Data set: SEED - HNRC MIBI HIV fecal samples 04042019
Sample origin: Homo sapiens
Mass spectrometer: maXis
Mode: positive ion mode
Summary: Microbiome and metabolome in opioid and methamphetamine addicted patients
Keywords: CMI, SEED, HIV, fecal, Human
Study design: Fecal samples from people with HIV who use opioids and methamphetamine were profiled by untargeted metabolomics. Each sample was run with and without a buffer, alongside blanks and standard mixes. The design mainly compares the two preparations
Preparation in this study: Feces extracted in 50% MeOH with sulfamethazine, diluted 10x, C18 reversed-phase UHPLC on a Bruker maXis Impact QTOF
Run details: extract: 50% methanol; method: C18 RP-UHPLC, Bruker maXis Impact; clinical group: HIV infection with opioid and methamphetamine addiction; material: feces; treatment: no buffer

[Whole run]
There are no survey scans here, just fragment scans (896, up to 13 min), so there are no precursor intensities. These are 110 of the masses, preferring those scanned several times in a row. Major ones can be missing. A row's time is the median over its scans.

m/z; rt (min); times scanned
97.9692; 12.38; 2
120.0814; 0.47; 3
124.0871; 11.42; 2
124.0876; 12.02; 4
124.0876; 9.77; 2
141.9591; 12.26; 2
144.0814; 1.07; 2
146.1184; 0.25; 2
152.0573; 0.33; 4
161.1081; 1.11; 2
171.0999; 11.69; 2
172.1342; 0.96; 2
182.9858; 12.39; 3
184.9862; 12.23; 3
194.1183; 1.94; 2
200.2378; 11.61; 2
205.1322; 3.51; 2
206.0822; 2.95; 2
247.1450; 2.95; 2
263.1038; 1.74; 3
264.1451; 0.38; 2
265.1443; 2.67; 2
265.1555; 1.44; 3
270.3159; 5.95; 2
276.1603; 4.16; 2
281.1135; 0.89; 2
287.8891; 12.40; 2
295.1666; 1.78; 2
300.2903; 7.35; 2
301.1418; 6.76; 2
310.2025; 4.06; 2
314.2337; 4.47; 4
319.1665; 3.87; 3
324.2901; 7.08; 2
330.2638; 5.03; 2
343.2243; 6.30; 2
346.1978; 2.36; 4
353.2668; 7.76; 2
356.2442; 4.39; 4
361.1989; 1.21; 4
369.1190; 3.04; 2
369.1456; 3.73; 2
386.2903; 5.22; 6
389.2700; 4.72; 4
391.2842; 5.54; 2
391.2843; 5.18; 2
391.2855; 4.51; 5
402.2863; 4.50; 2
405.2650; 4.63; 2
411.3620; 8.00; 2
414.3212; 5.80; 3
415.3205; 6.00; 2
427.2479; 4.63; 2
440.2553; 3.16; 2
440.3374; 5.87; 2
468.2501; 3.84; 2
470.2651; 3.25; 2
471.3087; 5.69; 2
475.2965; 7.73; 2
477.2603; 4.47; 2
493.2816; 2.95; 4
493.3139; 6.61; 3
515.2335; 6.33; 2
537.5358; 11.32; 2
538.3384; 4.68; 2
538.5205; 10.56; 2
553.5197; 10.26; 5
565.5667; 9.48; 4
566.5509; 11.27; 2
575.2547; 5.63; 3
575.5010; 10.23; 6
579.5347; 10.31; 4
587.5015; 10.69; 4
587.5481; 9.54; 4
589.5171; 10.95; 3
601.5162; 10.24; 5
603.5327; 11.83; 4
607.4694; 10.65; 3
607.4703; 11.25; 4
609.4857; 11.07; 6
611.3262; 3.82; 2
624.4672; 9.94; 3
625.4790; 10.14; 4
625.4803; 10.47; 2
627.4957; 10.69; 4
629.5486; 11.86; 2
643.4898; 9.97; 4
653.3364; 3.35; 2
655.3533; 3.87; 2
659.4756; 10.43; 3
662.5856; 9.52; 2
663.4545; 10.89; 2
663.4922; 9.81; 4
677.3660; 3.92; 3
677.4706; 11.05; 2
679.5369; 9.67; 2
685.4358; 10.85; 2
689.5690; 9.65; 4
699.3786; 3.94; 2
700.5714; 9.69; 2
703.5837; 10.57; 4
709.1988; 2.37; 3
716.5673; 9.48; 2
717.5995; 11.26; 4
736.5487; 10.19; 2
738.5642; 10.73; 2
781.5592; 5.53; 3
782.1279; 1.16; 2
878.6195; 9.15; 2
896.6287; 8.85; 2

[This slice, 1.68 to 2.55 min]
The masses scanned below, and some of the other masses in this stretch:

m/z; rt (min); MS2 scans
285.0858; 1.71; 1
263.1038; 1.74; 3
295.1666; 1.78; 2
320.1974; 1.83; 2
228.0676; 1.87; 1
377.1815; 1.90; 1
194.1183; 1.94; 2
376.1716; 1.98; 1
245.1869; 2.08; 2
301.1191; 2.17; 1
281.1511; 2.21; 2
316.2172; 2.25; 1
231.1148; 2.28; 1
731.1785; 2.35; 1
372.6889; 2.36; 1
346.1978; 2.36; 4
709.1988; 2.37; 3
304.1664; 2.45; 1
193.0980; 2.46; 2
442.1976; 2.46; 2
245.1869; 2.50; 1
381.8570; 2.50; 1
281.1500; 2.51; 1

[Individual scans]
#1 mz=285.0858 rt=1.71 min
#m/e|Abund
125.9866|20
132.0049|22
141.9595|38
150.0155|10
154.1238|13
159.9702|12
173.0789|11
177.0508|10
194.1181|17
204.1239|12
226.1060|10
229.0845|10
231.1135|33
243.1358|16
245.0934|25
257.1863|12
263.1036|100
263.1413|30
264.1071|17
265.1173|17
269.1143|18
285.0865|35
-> Ion formula C13H14N2NaO4+; adduct and structure open. This ion alone may not settle the call. Much of the strong signal is not assigned to this ion.

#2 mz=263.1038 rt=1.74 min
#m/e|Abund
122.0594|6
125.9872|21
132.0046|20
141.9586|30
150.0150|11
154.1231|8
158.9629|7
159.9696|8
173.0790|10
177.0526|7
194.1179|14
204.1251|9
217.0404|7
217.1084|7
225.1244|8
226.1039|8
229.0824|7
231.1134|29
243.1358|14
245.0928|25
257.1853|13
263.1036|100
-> Best ion formula, uncertain: C13H15N2O4+. A better scan would help confirm this.

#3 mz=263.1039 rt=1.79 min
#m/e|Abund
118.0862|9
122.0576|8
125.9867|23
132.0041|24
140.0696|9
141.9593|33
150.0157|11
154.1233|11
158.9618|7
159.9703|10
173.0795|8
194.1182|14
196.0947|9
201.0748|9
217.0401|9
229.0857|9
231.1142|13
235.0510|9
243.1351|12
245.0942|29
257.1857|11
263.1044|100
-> Best ion formula, uncertain: C13H15N2O4+. A better scan would help confirm this.

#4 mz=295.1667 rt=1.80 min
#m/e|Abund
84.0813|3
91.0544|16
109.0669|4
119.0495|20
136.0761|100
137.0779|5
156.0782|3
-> [M+H]+ of C15H22N2O4: H-Tyr-Leu-OH, CC(C)CC(NC(=O)C(N)Cc1ccc(O)cc1)C(=O)O, or an isomer much like it. Likely class: Carboxylic acids and derivatives.
Chance of each structure for C15H22N2O4 [M+H]+: H-Tyr-Leu-OH, CC(C)CC(NC(=O)C(N)Cc1ccc(O)cc1)C(=O)O 40%; H-Tyr-Ile-OH, CCC(C)C(NC(=O)C(N)Cc1ccc(O)cc1)C(=O)O 9%; none of these 51%
Peak assignments: 136.0761 C8H10NO+; 119.0495 C8H7O+; 109.0669 C7H9O+; 91.0544 C7H7+

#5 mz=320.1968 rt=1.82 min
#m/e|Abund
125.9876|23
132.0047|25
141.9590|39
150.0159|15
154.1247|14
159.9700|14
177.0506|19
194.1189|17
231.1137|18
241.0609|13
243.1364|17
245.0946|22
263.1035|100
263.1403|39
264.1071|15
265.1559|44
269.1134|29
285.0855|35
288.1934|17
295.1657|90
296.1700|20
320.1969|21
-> By mass alone: 154.1247 C9H16NO+.

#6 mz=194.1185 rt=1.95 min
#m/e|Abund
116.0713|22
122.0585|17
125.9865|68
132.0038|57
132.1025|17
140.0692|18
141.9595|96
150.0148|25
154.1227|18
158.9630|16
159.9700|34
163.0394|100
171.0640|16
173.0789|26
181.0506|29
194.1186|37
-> Precursor loses C6H6 to 116.0713. By mass alone: 116.0713 C5H10NO2+.

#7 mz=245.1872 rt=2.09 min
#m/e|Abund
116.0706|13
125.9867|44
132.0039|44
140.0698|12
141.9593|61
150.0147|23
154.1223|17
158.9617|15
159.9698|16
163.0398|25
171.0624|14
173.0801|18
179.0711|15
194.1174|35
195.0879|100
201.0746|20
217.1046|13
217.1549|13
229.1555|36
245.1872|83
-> Best ion formula, uncertain: C12H25N2O3+. A better scan would help confirm this. Much of the strong signal is not assigned to this ion.

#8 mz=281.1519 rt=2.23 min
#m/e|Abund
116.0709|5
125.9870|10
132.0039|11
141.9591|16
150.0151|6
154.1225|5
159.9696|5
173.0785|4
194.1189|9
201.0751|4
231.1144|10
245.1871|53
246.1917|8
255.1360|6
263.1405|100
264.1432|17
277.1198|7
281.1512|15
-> Precursor loses H2O to 263.1405. By mass alone: 116.0709 C5H10NO2+.

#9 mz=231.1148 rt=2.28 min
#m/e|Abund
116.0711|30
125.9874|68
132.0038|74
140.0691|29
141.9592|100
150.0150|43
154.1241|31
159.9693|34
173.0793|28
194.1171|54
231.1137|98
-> Best ion formula, uncertain: C13H15N2O2+. A better scan would help confirm this. Much of the strong signal is not assigned to this ion.

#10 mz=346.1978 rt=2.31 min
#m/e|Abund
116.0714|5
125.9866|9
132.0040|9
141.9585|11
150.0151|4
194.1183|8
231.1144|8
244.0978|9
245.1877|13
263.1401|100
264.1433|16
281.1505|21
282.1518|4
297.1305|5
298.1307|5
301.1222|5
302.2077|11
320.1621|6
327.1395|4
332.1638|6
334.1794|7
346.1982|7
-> C15H28N3O6+; most likely C15H27N3O6 as [M+H]+. No structure assigned. A better scan would help confirm this.
Chance of each structure for C15H27N3O6 [M+H]+: Asp-Val-Leu, CC(C)CC(NC(=O)C(NC(=O)C(N)CC(=O)O)C(C)C)C(=O)O 16%; Asp-Val-Ile, CCC(C)C(NC(=O)C(NC(=O)C(N)CC(=O)O)C(C)C)C(=O)O 7%; none of these 77%
Peak assignments: 346.1982 C15H28N3O6+ precursor; 302.2077 C14H28N3O4+; 281.1505 C14H21N2O4+; 263.1401 C14H19N2O3+; 245.1877 C12H25N2O3+; 231.1144 C13H15N2O2+; 194.1183 C11H16NO2+; 116.0714 C5H10NO2+

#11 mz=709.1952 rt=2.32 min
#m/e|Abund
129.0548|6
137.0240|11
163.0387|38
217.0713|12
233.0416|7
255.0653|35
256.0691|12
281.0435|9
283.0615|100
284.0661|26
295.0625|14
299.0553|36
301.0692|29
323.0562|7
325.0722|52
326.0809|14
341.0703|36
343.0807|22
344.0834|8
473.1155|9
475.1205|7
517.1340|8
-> C32H37O18+; most likely C32H36O18 as [M+H]+. No structure assigned.
Peak assignments: 517.1340 C25H25O12+; 475.1205 C23H23O11+; 473.1155 C16H25O16+; 343.0807 C18H15O7+; 325.0722 C18H13O6+; 323.0562 C18H11O6+; 299.0553 C16H11O6+; 295.0625 C17H11O5+; 283.0615 C16H11O5+; 281.0435 C16H9O5+; 255.0653 C15H11O4+; 217.0713 C9H13O6+; 163.0387 C9H7O3+; 137.0240 C7H5O3+; 129.0548 C6H9O3+

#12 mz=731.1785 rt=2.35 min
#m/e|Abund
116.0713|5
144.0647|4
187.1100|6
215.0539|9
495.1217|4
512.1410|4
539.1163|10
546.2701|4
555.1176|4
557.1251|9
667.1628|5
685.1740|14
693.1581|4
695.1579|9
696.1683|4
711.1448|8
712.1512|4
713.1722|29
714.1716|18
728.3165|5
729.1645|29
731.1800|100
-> Elutes with scan 11, and together they fit one molecule, C32H36O18, as [M+H]+ there and [M+Na]+ here. Going by this scan only: Formula candidates: C35H41BrClN2O8+, score 0.13; C34H41BrN2O9P+, score 0.08. Precursor loses H2O to 713.1722, 2 H2O to 695.1579, CH2O2 to 685.1740, CH2O2 + H2O to 667.1628. By mass alone: 116.0713 C5H10NO2+.

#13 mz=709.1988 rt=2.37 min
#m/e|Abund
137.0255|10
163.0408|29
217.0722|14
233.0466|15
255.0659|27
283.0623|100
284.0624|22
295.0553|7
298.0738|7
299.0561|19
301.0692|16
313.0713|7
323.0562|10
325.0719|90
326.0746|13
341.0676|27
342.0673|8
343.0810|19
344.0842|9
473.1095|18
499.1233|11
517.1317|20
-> C32H37O18+; most likely C32H36O18 as [M+H]+. No structure assigned.
Peak assignments: 517.1317 C25H25O12+; 499.1233 C25H23O11+; 473.1095 C23H21O11+; 343.0810 C18H15O7+; 341.0676 C18H13O7+; 325.0719 C18H13O6+; 323.0562 C18H11O6+; 313.0713 C17H13O6+; 299.0561 C16H11O6+; 283.0623 C16H11O5+; 255.0659 C15H11O4+; 233.0466 C12H9O5+; 217.0722 C9H13O6+; 163.0408 C9H7O3+; 137.0255 C7H5O3+

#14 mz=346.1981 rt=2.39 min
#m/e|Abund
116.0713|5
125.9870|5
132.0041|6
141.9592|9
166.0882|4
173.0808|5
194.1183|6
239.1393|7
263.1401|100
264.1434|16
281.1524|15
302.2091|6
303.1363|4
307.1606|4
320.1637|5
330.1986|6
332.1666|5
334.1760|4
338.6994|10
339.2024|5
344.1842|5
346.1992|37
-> C15H28N3O6+; most likely C15H27N3O6 as [M+H]+. No structure assigned. A better scan would help confirm this.
Chance of each structure for C15H27N3O6 [M+H]+: Asp-Val-Leu, CC(C)CC(NC(=O)C(NC(=O)C(N)CC(=O)O)C(C)C)C(=O)O 16%; Asp-Val-Ile, CCC(C)C(NC(=O)C(NC(=O)C(N)CC(=O)O)C(C)C)C(=O)O 7%; none of these 77%
Peak assignments: 346.1992 C15H28N3O6+ precursor; 302.2091 C14H28N3O4+; 281.1524 C14H21N2O4+; 263.1401 C14H19N2O3+; 239.1393 C12H19N2O3+; 194.1183 C11H16NO2+; 173.0808 C8H13O4+; 116.0713 C5H10NO2+

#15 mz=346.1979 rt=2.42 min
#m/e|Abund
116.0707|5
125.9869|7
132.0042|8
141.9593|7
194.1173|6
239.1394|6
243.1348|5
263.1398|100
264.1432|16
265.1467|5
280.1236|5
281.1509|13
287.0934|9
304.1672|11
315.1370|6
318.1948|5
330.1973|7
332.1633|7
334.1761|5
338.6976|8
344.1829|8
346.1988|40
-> C15H28N3O6+; most likely C15H27N3O6 as [M+H]+. No structure assigned. A better scan would help confirm this.
Chance of each structure for C15H27N3O6 [M+H]+: Asp-Val-Leu, CC(C)CC(NC(=O)C(NC(=O)C(N)CC(=O)O)C(C)C)C(=O)O 14%; Asp-Val-Ile, CCC(C)C(NC(=O)C(NC(=O)C(N)CC(=O)O)C(C)C)C(=O)O 7%; none of these 79%
Peak assignments: 346.1988 C15H28N3O6+ precursor; 281.1509 C14H21N2O4+; 263.1398 C14H19N2O3+; 243.1348 C11H19N2O4+; 239.1394 C12H19N2O3+; 194.1173 C11H16NO2+; 116.0707 C5H10NO2+

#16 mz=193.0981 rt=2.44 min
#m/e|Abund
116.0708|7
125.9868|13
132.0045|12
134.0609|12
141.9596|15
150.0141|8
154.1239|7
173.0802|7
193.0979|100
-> Ion formula C10H13N2O2+; adduct and structure open. A better scan would help confirm this.

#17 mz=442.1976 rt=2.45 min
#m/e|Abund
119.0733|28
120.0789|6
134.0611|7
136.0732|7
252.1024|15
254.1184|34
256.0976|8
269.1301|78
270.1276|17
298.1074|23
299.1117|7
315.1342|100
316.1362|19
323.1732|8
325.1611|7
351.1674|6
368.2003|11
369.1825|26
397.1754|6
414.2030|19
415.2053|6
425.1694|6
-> C23H28N3O6+; most likely C23H27N3O6 as [M+H]+. No structure assigned.
Chance of each structure for C23H27N3O6 [M+H]+: CC(C)C1NC(=O)C(N)Cc2ccc(O)c(c2)Oc2ccc(cc2)CC(C(=O)O)NC1=O (in silico) 17%; none of these 83%
Peak assignments: 425.1694 C23H25N2O6+; 414.2030 C22H28N3O5+; 397.1754 C22H25N2O5+; 369.1825 C21H25N2O4+; 368.2003 C21H26N3O3+; 315.1342 C17H19N2O4+; 269.1301 C16H17N2O2+; 256.0976 C15H14NO3+; 254.1184 C16H16NO2+; 252.1024 C16H14NO2+; 136.0732 C3H10N3O3+; 134.0611 C8H8NO+

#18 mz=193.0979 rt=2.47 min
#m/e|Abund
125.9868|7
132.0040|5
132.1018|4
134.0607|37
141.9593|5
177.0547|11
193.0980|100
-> C10H13N2O2+; most likely C10H12N2O2 as [M+H]+. No structure assigned. A better scan would help confirm this.
Peak assignments: 193.0980 C10H13N2O2+ precursor; 134.0607 C8H8NO+

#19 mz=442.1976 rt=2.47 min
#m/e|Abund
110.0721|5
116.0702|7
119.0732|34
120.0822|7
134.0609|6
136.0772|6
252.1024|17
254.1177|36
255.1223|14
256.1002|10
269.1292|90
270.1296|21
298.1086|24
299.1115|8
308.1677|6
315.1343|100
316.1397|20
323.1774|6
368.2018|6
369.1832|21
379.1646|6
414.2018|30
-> C23H28N3O6+; most likely C23H27N3O6 as [M+H]+. No structure assigned.
Chance of each structure for C23H27N3O6 [M+H]+: CC(C)C1NC(=O)C(N)Cc2ccc(O)c(c2)Oc2ccc(cc2)CC(C(=O)O)NC1=O (in silico) 17%; none of these 83%
Peak assignments: 414.2018 C22H28N3O5+; 379.1646 C22H23N2O4+; 369.1832 C21H25N2O4+; 368.2018 C21H26N3O3+; 323.1774 C20H23N2O2+; 315.1343 C17H19N2O4+; 308.1677 C20H22NO2+; 298.1086 C17H16NO4+; 270.1296 C20H16N+; 269.1292 C16H17N2O2+; 256.1002 C15H14NO3+; 254.1177 C16H16NO2+; 252.1024 C16H14NO2+; 136.0772 C8H10NO+; 134.0609 C8H8NO+; 120.0822 C8H10N+; 116.0702 C5H10NO2+; 110.0721 C5H8N3+

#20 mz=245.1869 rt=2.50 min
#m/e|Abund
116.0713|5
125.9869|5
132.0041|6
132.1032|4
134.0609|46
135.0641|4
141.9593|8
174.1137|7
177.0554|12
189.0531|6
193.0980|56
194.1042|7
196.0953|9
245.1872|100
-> Ion formula C12H25N2O3+; adduct and structure open. A better scan would help confirm this.

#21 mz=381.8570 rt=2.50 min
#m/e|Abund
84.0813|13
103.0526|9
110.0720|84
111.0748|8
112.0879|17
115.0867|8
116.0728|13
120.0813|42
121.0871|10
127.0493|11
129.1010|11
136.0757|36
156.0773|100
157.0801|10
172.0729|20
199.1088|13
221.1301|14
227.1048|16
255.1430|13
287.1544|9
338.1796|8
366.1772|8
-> By mass alone: 115.0867 C5H11N2O+, 84.0813 C5H10N+.

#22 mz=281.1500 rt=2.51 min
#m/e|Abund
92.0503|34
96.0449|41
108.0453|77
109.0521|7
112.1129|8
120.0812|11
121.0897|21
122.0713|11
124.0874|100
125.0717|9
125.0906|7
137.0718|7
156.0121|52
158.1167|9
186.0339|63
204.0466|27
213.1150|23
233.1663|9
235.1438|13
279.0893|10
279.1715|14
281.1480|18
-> Formula candidates: C14H21N2O4+, score 0.67. Top candidate: [M+H]+ of C14H20N2O4. Under C14H21N2O4+: fragment formulas: 235.1438 C13H19N2O2+, 158.1167 C8H16NO2+, 137.0718 C7H9N2O+, 125.0717 C6H9N2O+, 120.0812 C8H10N+, 112.1129 C7H14N+, 108.0453 C6H6NO+, 96.0449 C5H6NO+, 92.0503 C6H6N+. Precursor loses CH2O2 to 235.1438.

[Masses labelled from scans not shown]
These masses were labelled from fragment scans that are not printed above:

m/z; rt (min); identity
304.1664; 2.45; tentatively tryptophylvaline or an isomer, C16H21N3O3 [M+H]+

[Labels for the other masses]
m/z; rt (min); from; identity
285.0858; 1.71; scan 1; probably C13H14N2NaO4+ (the spectrum may be mixed)
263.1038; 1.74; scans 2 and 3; tentatively C13H15N2O4+
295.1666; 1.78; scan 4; H-Tyr-Leu-OH or an isomer, C15H22N2O4 [M+H]+
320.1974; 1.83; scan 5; no label
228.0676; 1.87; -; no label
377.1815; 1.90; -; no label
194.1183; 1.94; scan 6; no label
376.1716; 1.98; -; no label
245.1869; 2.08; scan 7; tentatively C12H25N2O3+ (the spectrum may be mixed)
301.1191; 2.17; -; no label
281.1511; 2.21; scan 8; no label
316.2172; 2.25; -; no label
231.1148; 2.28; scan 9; tentatively C13H15N2O2+ (the spectrum may be mixed)
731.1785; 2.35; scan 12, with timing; probably [M+Na]+ of the molecule that gives 709.1988 (C32H36O18)
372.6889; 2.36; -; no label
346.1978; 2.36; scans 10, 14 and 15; probably C15H27N3O6 [M+H]+
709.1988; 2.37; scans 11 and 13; probably C32H36O18 [M+H]+
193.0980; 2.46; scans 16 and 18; probably C10H12N2O2 [M+H]+
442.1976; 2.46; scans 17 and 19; probably C23H27N3O6 [M+H]+
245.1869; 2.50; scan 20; probably C12H25N2O3+
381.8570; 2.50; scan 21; no label
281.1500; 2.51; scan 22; no label

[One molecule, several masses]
- At 2.37 min, 2 masses probably come from one molecule, C32H36O18: 709.1988 [M+H]+ and 731.1785 [M+Na]+.